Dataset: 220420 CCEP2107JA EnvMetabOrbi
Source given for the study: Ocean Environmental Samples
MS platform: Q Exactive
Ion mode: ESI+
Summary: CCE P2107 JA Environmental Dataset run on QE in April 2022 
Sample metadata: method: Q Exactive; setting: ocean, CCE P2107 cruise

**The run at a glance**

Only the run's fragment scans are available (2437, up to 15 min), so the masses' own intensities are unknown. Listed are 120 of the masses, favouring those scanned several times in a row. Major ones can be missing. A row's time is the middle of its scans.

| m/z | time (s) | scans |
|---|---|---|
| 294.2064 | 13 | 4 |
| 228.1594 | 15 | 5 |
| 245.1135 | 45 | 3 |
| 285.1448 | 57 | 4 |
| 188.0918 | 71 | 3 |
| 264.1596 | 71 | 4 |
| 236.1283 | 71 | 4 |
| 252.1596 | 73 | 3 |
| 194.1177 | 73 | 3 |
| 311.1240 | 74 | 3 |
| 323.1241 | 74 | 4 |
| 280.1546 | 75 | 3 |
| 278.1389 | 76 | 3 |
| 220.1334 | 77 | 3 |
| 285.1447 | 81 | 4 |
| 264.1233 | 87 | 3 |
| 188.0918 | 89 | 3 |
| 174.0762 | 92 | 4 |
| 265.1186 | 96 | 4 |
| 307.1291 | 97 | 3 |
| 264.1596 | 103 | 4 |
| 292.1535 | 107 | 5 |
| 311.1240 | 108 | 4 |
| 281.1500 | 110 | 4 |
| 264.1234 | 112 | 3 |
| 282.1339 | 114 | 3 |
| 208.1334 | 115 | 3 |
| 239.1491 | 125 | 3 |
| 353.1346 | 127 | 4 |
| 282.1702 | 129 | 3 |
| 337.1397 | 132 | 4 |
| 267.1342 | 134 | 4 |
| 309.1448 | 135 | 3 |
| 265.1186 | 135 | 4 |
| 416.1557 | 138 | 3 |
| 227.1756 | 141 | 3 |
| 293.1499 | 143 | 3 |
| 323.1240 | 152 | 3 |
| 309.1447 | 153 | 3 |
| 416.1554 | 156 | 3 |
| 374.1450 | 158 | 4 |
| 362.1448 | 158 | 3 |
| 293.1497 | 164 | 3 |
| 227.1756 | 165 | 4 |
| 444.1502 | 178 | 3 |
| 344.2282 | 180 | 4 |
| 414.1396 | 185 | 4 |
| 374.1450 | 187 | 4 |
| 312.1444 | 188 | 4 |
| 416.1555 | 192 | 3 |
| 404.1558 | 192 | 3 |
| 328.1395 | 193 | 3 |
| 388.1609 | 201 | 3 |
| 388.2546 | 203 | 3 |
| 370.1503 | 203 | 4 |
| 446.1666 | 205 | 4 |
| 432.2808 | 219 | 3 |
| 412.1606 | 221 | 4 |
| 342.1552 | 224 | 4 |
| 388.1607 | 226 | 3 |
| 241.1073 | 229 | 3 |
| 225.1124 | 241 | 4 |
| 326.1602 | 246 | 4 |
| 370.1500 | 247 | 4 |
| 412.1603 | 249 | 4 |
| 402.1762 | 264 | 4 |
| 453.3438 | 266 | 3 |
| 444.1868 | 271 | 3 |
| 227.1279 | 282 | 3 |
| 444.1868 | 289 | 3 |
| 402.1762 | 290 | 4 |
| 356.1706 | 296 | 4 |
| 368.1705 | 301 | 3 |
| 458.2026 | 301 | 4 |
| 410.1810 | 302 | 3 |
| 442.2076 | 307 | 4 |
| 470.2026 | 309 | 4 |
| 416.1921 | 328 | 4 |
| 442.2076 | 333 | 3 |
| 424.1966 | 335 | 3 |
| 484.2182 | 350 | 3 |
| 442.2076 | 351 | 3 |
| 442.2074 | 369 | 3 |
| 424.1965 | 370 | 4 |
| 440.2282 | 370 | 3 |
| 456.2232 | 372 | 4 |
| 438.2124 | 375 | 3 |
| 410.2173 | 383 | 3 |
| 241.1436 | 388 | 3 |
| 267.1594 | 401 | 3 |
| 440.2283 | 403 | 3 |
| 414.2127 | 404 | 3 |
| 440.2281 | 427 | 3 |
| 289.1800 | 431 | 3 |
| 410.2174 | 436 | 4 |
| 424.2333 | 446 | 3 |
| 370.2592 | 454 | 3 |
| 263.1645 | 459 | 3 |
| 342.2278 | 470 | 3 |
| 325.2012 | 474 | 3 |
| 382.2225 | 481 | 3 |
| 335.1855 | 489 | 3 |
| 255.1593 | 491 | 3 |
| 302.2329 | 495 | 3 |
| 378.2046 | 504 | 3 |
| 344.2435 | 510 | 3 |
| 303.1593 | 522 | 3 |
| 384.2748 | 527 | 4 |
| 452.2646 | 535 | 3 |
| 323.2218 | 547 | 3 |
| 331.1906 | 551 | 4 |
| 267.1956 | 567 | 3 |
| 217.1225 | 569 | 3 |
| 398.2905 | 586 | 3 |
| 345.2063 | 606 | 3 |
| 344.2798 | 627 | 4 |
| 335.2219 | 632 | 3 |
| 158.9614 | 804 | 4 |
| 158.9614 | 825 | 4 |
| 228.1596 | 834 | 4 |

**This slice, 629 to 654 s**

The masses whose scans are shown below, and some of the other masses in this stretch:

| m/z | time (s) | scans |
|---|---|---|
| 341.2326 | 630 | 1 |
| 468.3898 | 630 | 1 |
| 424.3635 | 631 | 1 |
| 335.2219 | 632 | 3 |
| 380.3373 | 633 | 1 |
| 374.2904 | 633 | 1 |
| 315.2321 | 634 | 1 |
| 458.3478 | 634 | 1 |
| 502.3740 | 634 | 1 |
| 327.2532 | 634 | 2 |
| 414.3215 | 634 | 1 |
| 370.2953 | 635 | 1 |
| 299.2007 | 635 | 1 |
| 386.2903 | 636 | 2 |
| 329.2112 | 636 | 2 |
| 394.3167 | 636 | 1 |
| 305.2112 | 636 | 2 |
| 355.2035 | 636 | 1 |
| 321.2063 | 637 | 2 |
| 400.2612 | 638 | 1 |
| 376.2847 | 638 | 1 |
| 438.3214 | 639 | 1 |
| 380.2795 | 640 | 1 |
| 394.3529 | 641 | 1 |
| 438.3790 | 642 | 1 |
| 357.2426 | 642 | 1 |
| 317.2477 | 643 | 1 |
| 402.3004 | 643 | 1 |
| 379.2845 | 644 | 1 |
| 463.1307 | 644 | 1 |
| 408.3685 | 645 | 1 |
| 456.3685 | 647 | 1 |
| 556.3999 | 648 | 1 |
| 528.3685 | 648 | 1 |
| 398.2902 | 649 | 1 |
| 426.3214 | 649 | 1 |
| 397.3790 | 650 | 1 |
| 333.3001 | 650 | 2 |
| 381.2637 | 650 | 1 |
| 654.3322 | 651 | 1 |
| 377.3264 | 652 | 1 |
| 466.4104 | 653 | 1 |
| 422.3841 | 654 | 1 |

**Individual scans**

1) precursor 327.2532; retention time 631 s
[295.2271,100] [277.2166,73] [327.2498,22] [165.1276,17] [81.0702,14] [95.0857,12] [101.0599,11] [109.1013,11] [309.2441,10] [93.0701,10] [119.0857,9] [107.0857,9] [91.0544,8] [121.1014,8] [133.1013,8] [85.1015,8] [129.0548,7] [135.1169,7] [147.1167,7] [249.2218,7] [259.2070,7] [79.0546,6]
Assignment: Ion C19H35O4+, likely [M+H]+ of C19H34O4; structure open. Likely class: Fatty Acyls.
Fragment ions: 327.2498 precursor; 295.2271 C18H31O3+ (CH4O lost); 277.2166 C18H29O2+; 249.2218 C17H29O+ (C2H6O3 lost); 165.1276 C11H17O+; 147.1167 C11H15+; 135.1169 C10H15+; 129.0548 C6H9O3+; 119.0857 C9H11+; 109.1013 C8H13+; 107.0857 C8H11+; 101.0599 C5H9O2+; 95.0857 C7H11+; 93.0701 C7H9+; 91.0544 C7H7+; 85.1015 C6H13+; 81.0702 C6H9+; 79.0546 C6H7+
Ranked candidates for C19H34O4 [M+H]+: 22% methyl 9,12-dioxooctadecanoate, CCCCCCC(=O)CCC(=O)CCCCCCCC(=O)OC; 3% methyl 8,11-dioxooctadecanoate, CCCCCCCC(=O)CCC(=O)CCCCCCC(=O)OC; 75% not listed

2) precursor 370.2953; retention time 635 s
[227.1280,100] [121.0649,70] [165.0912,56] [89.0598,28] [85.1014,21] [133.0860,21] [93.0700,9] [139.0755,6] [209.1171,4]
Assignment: Ion C21H40NO4+, likely [M+NH4]+ of C21H36O4; structure open. Likely class: Phenol ethers.
Fragment ions: 227.1280 C12H19O4+; 165.0912 C10H13O2+; 139.0755 C8H11O2+; 121.0649 C8H9O+; 93.0700 C7H9+; 85.1014 C6H13+
Ranked candidates for C21H36O4 [M+NH4]+: 29% CCCCCCC(C)(C)c1ccc(OCCOCCOCCO)cc1; 71% not listed

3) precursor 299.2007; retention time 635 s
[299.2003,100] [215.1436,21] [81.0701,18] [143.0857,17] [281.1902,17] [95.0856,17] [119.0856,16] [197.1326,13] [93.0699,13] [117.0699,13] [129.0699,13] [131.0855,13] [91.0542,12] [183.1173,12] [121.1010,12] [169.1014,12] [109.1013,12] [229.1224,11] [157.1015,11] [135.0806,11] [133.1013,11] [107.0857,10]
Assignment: Ion formula C20H27O2+; adduct and structure open.
Fragment ions: 299.2003 precursor; 281.1902 C20H25O+ (H2O lost); 229.1224 C15H17O2+ (C5H10 lost); 215.1436 C15H19O+ (C5H8O lost); 197.1326 C15H17+; 183.1173 C14H15+; 169.1014 C13H13+; 157.1015 C12H13+; 143.0857 C11H11+; 135.0806 C9H11O+; 131.0855 C10H11+; 129.0699 C10H9+; 119.0856 C9H11+; 117.0699 C9H9+; 109.1013 C8H13+; 107.0857 C8H11+; 95.0856 C7H11+; 93.0699 C7H9+; 91.0542 C7H7+; 81.0701 C6H9+

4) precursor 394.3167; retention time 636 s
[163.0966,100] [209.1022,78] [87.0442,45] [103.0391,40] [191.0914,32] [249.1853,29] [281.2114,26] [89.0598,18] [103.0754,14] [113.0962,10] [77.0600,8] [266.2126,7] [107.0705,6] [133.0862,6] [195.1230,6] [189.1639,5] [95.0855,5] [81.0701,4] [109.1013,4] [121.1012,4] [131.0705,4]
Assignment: Ion C20H44NO6+, likely [M+NH4]+ of C20H40O6; structure open.
Fragment ions: 281.2114 C17H29O3+; 209.1022 C8H17O6+; 195.1230 C8H19O5+; 191.0914 C8H15O5+; 189.1639 C14H21+; 163.0966 C7H15O4+; 131.0705 C6H11O3+; 113.0962 C7H13O+; 109.1013 C8H13+; 107.0705 C4H11O3+; 103.0754 C5H11O2+; 103.0391 C4H7O3+; 95.0855 C7H11+; 89.0598 C4H9O2+; 87.0442 C4H7O2+; 81.0701 C6H9+; 77.0600 C3H9O2+

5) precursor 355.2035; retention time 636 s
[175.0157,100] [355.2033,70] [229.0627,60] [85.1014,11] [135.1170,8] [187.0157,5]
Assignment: Ion C19H32O4P+, likely [M+H]+ of C19H31O4P; structure open. Likely class: Organic phosphoric acids and derivatives.
Fragment ions: 355.2033 precursor; 229.0627 C10H14O4P+; 187.0157 C7H8O4P+; 175.0157 C6H8O4P+; 135.1170 C10H15+; 85.1014 C6H13+

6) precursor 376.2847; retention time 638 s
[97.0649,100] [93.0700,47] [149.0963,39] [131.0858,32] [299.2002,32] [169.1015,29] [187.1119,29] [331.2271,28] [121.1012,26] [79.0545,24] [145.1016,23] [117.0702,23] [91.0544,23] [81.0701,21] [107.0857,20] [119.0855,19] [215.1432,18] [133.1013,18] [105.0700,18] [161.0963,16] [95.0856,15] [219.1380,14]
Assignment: Ion formula C23H38NO3+; adduct and structure open.
Fragment ions: 331.2271 C21H31O3+ (C2H7N lost); 299.2002 C20H27O2+; 219.1380 C14H19O2+; 215.1432 C15H19O+; 187.1119 C13H15O+; 169.1015 C13H13+; 161.0963 C11H13O+; 149.0963 C10H13O+; 131.0858 C10H11+; 119.0855 C9H11+; 117.0702 C9H9+; 107.0857 C8H11+; 105.0700 C8H9+; 97.0649 C6H9O+; 95.0856 C7H11+; 93.0700 C7H9+; 91.0544 C7H7+; 81.0701 C6H9+; 79.0545 C6H7+

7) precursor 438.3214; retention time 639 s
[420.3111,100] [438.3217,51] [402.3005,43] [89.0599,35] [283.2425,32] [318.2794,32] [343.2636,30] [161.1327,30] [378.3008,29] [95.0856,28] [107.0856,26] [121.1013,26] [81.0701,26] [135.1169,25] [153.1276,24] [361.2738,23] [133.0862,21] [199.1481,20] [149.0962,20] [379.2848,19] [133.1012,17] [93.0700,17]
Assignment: Ion formula C25H44NO5+; adduct and structure open.
Fragment ions: 438.3217 precursor; 420.3111 C25H42NO4+ (H2O lost); 402.3005 C25H40NO3+ (2 H2O lost); 379.2848 C23H39O4+ (C2H5NO lost); 378.3008 C23H40NO3+ (C2H4O2 lost); 361.2738 C23H37O3+ (C2H7NO2 lost); 343.2636 C23H35O2+; 318.2794 C21H36NO+; 199.1481 C15H19+; 161.1327 C12H17+; 153.1276 C10H17O+; 149.0962 C10H13O+; 135.1169 C10H15+; 107.0856 C8H11+; 95.0856 C7H11+; 93.0700 C7H9+; 81.0701 C6H9+

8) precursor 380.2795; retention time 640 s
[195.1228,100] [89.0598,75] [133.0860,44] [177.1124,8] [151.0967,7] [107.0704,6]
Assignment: Ion C22H38NO4+, likely [M+NH4]+ of C22H34O4; structure open.
Fragment ions: 151.0967 C6H15O4+; 107.0704 C4H11O3+

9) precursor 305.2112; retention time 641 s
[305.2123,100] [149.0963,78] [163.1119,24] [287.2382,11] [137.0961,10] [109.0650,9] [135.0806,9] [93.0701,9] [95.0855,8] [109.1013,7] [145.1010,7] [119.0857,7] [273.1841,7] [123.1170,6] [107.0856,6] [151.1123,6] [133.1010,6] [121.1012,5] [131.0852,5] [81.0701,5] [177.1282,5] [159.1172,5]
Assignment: Ion formula C19H29O3+; adduct and structure open.
Fragment ions: 305.2123 precursor; 177.1282 C12H17O+; 163.1119 C11H15O+; 159.1172 C12H15+; 151.1123 C10H15O+; 149.0963 C10H13O+; 137.0961 C9H13O+; 135.0806 C9H11O+; 131.0852 C10H11+; 123.1170 C9H15+; 119.0857 C9H11+; 109.1013 C8H13+; 109.0650 C7H9O+; 107.0856 C8H11+; 95.0855 C7H11+; 93.0701 C7H9+; 81.0701 C6H9+

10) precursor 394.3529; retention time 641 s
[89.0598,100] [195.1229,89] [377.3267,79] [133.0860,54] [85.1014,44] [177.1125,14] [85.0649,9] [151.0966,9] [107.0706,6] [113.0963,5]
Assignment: Ion C21H48NO5+, likely [M+NH4]+ of C21H44O5; structure open.
Fragment ions: 377.3267 C21H45O5+ (NH3 lost); 195.1229 C8H19O5+; 151.0966 C6H15O4+; 113.0963 C7H13O+; 107.0706 C4H11O3+; 85.1014 C6H13+; 85.0649 C5H9O+
Ranked candidates for C21H44O5 [M+NH4]+: 13% 2-[2-[2-(2-tridecoxyethoxy)ethoxy]ethoxy]ethanol, CCCCCCCCCCCCCOCCOCCOCCOCCO; 6% 2-[2-[2-(2-tridecan-7-yloxyethoxy)ethoxy]ethoxy]ethanol, CCCCCCC(CCCCCC)OCCOCCOCCOCCO; 4% CCCCCCCCCCCC(C)OCCOCCOCCOCCO (in silico); 77% not listed

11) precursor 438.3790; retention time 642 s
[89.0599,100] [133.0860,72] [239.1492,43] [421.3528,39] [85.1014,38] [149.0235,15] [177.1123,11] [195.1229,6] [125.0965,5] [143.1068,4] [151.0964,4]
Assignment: Ion C23H52NO6+, likely [M+NH4]+ of C23H48O6; structure open.
Fragment ions: 421.3528 C23H49O6+ (NH3 lost); 239.1492 C10H23O6+; 195.1229 C8H19O5+; 151.0964 C6H15O4+; 143.1068 C8H15O2+; 125.0965 C8H13O+; 85.1014 C6H13+

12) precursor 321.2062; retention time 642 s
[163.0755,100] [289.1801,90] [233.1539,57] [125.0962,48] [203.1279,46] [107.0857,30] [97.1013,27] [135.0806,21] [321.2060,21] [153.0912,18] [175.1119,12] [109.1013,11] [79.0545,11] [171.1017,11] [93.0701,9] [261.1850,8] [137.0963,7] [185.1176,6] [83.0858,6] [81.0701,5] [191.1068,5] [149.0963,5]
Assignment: Ion C19H29O4+, likely [M+H]+ of C19H28O4; structure open.
Fragment ions: 321.2060 precursor; 289.1801 C18H25O3+ (CH4O lost); 261.1850 C17H25O2+ (C2H4O2 lost); 233.1539 C15H21O2+ (C4H8O2 lost); 203.1279 C10H19O4+; 191.1068 C12H15O2+; 185.1176 C10H17O3+; 175.1119 C12H15O+; 171.1017 C9H15O3+; 163.0755 C10H11O2+; 153.0912 C9H13O2+; 149.0963 C10H13O+; 137.0963 C9H13O+; 135.0806 C9H11O+; 125.0962 C8H13O+; 109.1013 C8H13+; 107.0857 C8H11+; 97.1013 C7H13+; 93.0701 C7H9+; 83.0858 C6H11+; 81.0701 C6H9+; 79.0545 C6H7+

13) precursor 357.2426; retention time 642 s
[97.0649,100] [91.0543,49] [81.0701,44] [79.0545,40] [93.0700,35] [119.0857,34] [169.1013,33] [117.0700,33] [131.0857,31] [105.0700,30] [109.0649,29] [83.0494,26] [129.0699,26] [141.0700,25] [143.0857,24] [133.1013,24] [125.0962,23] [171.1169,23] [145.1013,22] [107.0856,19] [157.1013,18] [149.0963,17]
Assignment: Ion formula C23H33O3+; adduct and structure open. Likely class: Steroids and steroid derivatives.
Fragment ions: 171.1169 C13H15+; 169.1013 C13H13+; 157.1013 C12H13+; 149.0963 C10H13O+; 143.0857 C11H11+; 141.0700 C11H9+; 131.0857 C10H11+; 129.0699 C10H9+; 125.0962 C8H13O+; 119.0857 C9H11+; 117.0700 C9H9+; 109.0649 C7H9O+; 107.0856 C8H11+; 105.0700 C8H9+; 97.0649 C6H9O+; 93.0700 C7H9+; 91.0543 C7H7+; 83.0494 C5H7O+; 81.0701 C6H9+; 79.0545 C6H7+

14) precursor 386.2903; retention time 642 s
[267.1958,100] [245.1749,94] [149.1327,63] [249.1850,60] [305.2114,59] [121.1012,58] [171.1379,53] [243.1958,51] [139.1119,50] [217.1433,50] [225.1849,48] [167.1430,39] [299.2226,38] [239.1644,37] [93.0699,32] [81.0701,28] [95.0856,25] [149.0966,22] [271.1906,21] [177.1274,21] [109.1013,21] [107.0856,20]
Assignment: Best ion formula, uncertain: C21H40NO5+.
Fragment ions: 305.2114 C19H29O3+; 299.2226 C17H31O4+ (C4H9NO lost); 271.1906 C15H27O4+; 267.1958 C16H27O3+; 245.1749 C13H25O4+; 243.1958 C14H27O3+; 239.1644 C14H23O3+; 225.1849 C14H25O2+; 217.1433 C11H21O4+; 177.1274 C12H17O+; 171.1379 C10H19O2+; 167.1430 C11H19O+; 149.1327 C11H17+; 149.0966 C10H13O+; 139.1119 C9H15O+; 109.1013 C8H13+; 107.0856 C8H11+; 95.0856 C7H11+; 93.0699 C7H9+; 81.0701 C6H9+

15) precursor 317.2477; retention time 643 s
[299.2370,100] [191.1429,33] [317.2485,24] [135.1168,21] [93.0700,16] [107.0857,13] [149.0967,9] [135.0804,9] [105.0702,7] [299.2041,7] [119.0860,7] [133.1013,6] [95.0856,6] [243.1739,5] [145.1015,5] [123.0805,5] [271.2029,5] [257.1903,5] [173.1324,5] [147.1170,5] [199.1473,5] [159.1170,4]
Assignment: Ion C21H33O2+, likely [M+H]+ of C21H32O2; structure open.
Fragment ions: 317.2485 precursor; 299.2370 C21H31O+ (H2O lost); 257.1903 C18H25O+ (C3H8O lost); 243.1739 C17H23O+ (C4H10O lost); 191.1429 C13H19O+; 173.1324 C13H17+; 159.1170 C12H15+; 149.0967 C10H13O+; 147.1170 C11H15+; 135.1168 C10H15+; 135.0804 C9H11O+; 123.0805 C8H11O+; 119.0860 C9H11+; 107.0857 C8H11+; 105.0702 C8H9+; 95.0856 C7H11+; 93.0700 C7H9+

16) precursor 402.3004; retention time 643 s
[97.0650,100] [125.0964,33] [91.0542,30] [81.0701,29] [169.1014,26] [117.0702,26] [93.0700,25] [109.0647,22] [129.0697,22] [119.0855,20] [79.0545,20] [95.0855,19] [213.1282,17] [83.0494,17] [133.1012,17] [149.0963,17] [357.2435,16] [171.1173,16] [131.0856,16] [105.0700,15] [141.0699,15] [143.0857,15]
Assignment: Ion formula C25H40NO3+; adduct and structure open.
Fragment ions: 357.2435 C23H33O3+ (C2H7N lost); 213.1282 C15H17O+; 171.1173 C13H15+; 169.1014 C13H13+; 149.0963 C10H13O+; 143.0857 C11H11+; 141.0699 C11H9+; 131.0856 C10H11+; 129.0697 C10H9+; 125.0964 C8H13O+; 119.0855 C9H11+; 117.0702 C9H9+; 109.0647 C7H9O+; 105.0700 C8H9+; 97.0650 C6H9O+; 95.0855 C7H11+; 93.0700 C7H9+; 91.0542 C7H7+; 83.0494 C5H7O+; 81.0701 C6H9+; 79.0545 C6H7+

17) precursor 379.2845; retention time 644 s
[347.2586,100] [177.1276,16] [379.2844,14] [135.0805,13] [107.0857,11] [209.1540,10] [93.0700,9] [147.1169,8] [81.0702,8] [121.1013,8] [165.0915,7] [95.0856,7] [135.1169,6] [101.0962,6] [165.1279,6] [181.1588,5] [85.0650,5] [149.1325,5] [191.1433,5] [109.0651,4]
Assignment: Ion formula C23H39O4+; adduct and structure open.
Fragment ions: 379.2844 precursor; 347.2586 C22H35O3+ (CH4O lost); 209.1540 C13H21O2+; 191.1433 C13H19O+; 181.1588 C12H21O+; 177.1276 C12H17O+; 165.1279 C11H17O+; 165.0915 C10H13O2+; 149.1325 C11H17+; 147.1169 C11H15+; 135.1169 C10H15+; 135.0805 C9H11O+; 109.0651 C7H9O+; 107.0857 C8H11+; 101.0962 C6H13O+; 95.0856 C7H11+; 93.0700 C7H9+; 85.0650 C5H9O+; 81.0702 C6H9+

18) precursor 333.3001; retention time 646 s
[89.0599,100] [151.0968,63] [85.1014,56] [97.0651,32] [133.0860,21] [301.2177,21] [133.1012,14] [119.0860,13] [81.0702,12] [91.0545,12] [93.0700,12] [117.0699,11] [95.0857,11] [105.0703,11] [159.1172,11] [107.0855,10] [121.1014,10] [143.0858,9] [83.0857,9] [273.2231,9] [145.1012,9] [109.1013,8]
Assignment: Ion C19H41O4+, likely [M+H]+ of C19H40O4; structure open. Likely class: Organooxygen compounds.
Fragment ions: 151.0968 C6H15O4+; 119.0860 C9H11+; 109.1013 C8H13+; 107.0855 C8H11+; 105.0703 C8H9+; 97.0651 C6H9O+; 95.0857 C7H11+; 93.0700 C7H9+; 91.0545 C7H7+; 85.1014 C6H13+; 83.0857 C6H11+; 81.0702 C6H9+
Ranked candidates for C19H40O4 [M+H]+: 51% 2-[2-(2-tridecoxyethoxy)ethoxy]ethanol, CCCCCCCCCCCCCOCCOCCOCCO; 49% not listed

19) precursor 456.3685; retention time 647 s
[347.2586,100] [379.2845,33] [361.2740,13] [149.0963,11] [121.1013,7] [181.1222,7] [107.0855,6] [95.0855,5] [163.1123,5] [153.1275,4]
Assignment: Formula candidates: C26H50NO5+, score 0.59. Assuming C26H50NO5+: assigned ions: 379.2845 C23H39O4+, 361.2740 C23H37O3+, 181.1222 C11H17O2+, 163.1123 C11H15O+, 153.1275 C10H17O+, 149.0963 C10H13O+, 107.0855 C8H11+, 95.0855 C7H11+.

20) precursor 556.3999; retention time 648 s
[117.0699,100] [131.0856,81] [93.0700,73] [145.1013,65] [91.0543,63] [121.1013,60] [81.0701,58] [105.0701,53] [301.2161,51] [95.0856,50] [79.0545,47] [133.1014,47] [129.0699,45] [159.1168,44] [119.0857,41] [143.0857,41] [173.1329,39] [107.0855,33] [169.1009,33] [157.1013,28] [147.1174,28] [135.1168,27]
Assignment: Best ion formula, uncertain: C34H54NO5+.
Fragment ions: 301.2161 C20H29O2+; 173.1329 C13H17+; 169.1009 C13H13+; 159.1168 C12H15+; 157.1013 C12H13+; 147.1174 C11H15+; 143.0857 C11H11+; 135.1168 C10H15+; 131.0856 C10H11+; 129.0699 C10H9+; 119.0857 C9H11+; 117.0699 C9H9+; 107.0855 C8H11+; 105.0701 C8H9+; 95.0856 C7H11+; 93.0700 C7H9+; 91.0543 C7H7+; 81.0701 C6H9+; 79.0545 C6H7+

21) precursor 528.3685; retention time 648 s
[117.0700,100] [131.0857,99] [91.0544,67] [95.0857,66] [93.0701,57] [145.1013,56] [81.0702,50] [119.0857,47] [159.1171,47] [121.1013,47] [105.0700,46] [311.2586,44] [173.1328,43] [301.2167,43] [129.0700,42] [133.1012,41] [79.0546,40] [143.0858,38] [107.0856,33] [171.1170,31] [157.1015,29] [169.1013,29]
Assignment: Ion formula C32H50NO5+; adduct and structure open.
Fragment ions: 311.2586 C19H35O3+; 301.2167 C20H29O2+; 173.1328 C13H17+; 171.1170 C13H15+; 169.1013 C13H13+; 159.1171 C12H15+; 157.1015 C12H13+; 143.0858 C11H11+; 131.0857 C10H11+; 129.0700 C10H9+; 119.0857 C9H11+; 117.0700 C9H9+; 107.0856 C8H11+; 105.0700 C8H9+; 95.0857 C7H11+; 93.0701 C7H9+; 91.0544 C7H7+; 81.0702 C6H9+; 79.0546 C6H7+

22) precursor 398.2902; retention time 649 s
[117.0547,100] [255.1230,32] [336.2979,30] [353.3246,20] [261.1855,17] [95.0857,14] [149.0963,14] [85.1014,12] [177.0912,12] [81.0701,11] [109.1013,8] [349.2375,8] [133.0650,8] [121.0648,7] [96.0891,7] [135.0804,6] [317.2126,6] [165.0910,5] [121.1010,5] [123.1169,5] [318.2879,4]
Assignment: Ion C22H40NO5+, likely [M+NH4]+ of C22H36O5; structure open.
Fragment ions: 349.2375 C21H33O4+; 255.1230 C13H19O5+; 177.0912 C11H13O2+; 165.0910 C10H13O2+; 149.0963 C10H13O+; 135.0804 C9H11O+; 133.0650 C9H9O+; 123.1169 C9H15+; 121.0648 C8H9O+; 117.0547 C5H9O3+; 109.1013 C8H13+; 95.0857 C7H11+; 85.1014 C6H13+; 81.0701 C6H9+

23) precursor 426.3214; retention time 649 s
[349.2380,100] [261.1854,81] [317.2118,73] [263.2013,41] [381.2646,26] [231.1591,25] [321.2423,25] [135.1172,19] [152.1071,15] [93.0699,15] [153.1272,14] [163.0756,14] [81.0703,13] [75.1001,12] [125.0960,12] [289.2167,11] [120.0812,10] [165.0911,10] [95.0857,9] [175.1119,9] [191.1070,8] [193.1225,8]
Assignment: Best ion formula, uncertain: C24H44NO5+.
Fragment ions: 381.2646 C22H37O5+ (C2H7N lost); 349.2380 C21H33O4+; 321.2423 C20H33O3+; 263.2013 C17H27O2+; 231.1591 C12H23O4+; 193.1225 C12H17O2+; 191.1070 C12H15O2+; 175.1119 C12H15O+; 165.0911 C10H13O2+; 163.0756 C10H11O2+; 153.1272 C10H17O+; 152.1071 C9H14NO+; 135.1172 C10H15+; 125.0960 C8H13O+; 95.0857 C7H11+; 93.0699 C7H9+; 81.0703 C6H9+

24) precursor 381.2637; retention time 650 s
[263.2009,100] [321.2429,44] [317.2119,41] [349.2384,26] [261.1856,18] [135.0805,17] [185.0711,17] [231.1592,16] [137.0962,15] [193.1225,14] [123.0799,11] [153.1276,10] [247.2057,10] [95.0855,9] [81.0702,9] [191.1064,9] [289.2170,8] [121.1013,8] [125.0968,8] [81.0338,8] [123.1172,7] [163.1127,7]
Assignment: Appears at about the same time as scan 22, and the two masses fit one molecule, C22H36O5, as [M+NH4]+ there and [M+H]+ here. That would make the ion C22H37O5+.
Fragment ions: 349.2384 C21H33O4+ (CH4O lost); 321.2429 C20H33O3+ (C2H4O2 lost); 317.2119 C20H29O3+; 289.2170 C19H29O2+ (C3H8O3 lost); 263.2009 C17H27O2+; 261.1856 C17H25O2+; 247.2057 C17H27O+; 231.1592 C12H23O4+; 193.1225 C12H17O2+; 191.1064 C12H15O2+; 163.1127 C11H15O+; 153.1276 C10H17O+; 137.0962 C9H13O+; 135.0805 C9H11O+; 125.0968 C8H13O+; 123.1172 C9H15+; 123.0799 C8H11O+; 95.0855 C7H11+; 81.0702 C6H9+; 81.0338 C5H5O+

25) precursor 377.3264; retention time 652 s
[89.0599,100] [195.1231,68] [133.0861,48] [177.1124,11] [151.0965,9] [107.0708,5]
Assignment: Ion C21H45O5+, likely [M+H]+ of C21H44O5; structure open. Likely class: Organooxygen compounds.
Fragment ions: 195.1231 C8H19O5+; 151.0965 C6H15O4+; 107.0708 C4H11O3+
Ranked candidates for C21H44O5 [M+H]+: 46% 2-[2-[2-(2-tridecoxyethoxy)ethoxy]ethoxy]ethanol, CCCCCCCCCCCCCOCCOCCOCCOCCO; 3% 2-[2-[2-[2-(11-methyldodecoxy)ethoxy]ethoxy]ethoxy]ethanol, CC(C)CCCCCCCCCCOCCOCCOCCOCCO; 51% not listed

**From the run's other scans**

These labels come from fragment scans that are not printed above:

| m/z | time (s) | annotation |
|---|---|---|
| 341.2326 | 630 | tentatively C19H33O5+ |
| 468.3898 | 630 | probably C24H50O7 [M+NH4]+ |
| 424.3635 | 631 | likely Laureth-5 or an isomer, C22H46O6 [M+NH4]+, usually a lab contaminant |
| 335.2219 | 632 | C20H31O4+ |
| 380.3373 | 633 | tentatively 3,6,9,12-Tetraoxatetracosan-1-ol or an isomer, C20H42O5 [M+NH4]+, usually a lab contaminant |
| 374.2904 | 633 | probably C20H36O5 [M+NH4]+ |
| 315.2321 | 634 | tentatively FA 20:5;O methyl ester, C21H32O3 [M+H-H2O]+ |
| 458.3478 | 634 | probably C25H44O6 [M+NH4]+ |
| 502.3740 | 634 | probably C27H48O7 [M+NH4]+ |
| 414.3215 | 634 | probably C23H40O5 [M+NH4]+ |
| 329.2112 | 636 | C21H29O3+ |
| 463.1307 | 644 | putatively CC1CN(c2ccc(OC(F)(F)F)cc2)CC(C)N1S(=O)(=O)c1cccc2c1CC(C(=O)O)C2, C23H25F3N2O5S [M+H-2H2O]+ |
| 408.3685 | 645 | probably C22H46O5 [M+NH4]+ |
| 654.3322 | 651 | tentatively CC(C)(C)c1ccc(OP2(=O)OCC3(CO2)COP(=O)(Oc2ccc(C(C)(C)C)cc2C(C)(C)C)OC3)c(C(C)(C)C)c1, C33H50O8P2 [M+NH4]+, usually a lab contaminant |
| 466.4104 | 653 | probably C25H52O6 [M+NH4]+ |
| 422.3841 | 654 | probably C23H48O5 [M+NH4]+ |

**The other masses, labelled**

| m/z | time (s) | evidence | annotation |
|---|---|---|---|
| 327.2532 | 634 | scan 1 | probably C19H34O4 [M+H]+ |
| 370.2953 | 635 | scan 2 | probably C21H36O4 [M+NH4]+ |
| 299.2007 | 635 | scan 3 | C20H27O2+ |
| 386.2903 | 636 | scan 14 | tentatively C21H40NO5+ |
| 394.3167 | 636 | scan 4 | probably C20H40O6 [M+NH4]+ |
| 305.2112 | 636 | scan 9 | C19H29O3+ |
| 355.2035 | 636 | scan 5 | probably C19H31O4P [M+H]+ |
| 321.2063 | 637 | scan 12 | probably C19H28O4 [M+H]+ |
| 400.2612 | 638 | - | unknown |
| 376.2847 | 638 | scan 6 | C23H38NO3+ |
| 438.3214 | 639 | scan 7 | C25H44NO5+ |
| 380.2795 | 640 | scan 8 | probably C22H34O4 [M+NH4]+ |
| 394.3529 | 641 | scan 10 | probably C21H44O5 [M+NH4]+ |
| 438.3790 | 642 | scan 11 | probably C23H48O6 [M+NH4]+ |
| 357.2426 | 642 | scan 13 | C23H33O3+ |
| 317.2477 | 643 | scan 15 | probably C21H32O2 [M+H]+ |
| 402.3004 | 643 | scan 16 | C25H40NO3+ |
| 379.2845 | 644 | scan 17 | C23H39O4+ |
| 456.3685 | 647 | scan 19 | unknown |
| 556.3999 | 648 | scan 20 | tentatively C34H54NO5+ |
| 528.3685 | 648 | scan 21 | C32H50NO5+ |
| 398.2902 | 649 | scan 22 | probably C22H36O5 [M+NH4]+ |
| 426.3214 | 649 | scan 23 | tentatively C24H44NO5+ |
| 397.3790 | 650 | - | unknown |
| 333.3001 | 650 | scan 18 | probably C19H40O4 [M+H]+ |
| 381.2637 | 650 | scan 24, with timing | probably [M+H]+ of the molecule that gives 398.2902 (C22H36O5) |
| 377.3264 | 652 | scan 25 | probably C21H44O5 [M+H]+ |

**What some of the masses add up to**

- At 649 s, 2 masses probably come from one molecule, C22H36O5: 398.2902 [M+NH4]+ and 381.2637 [M+H]+.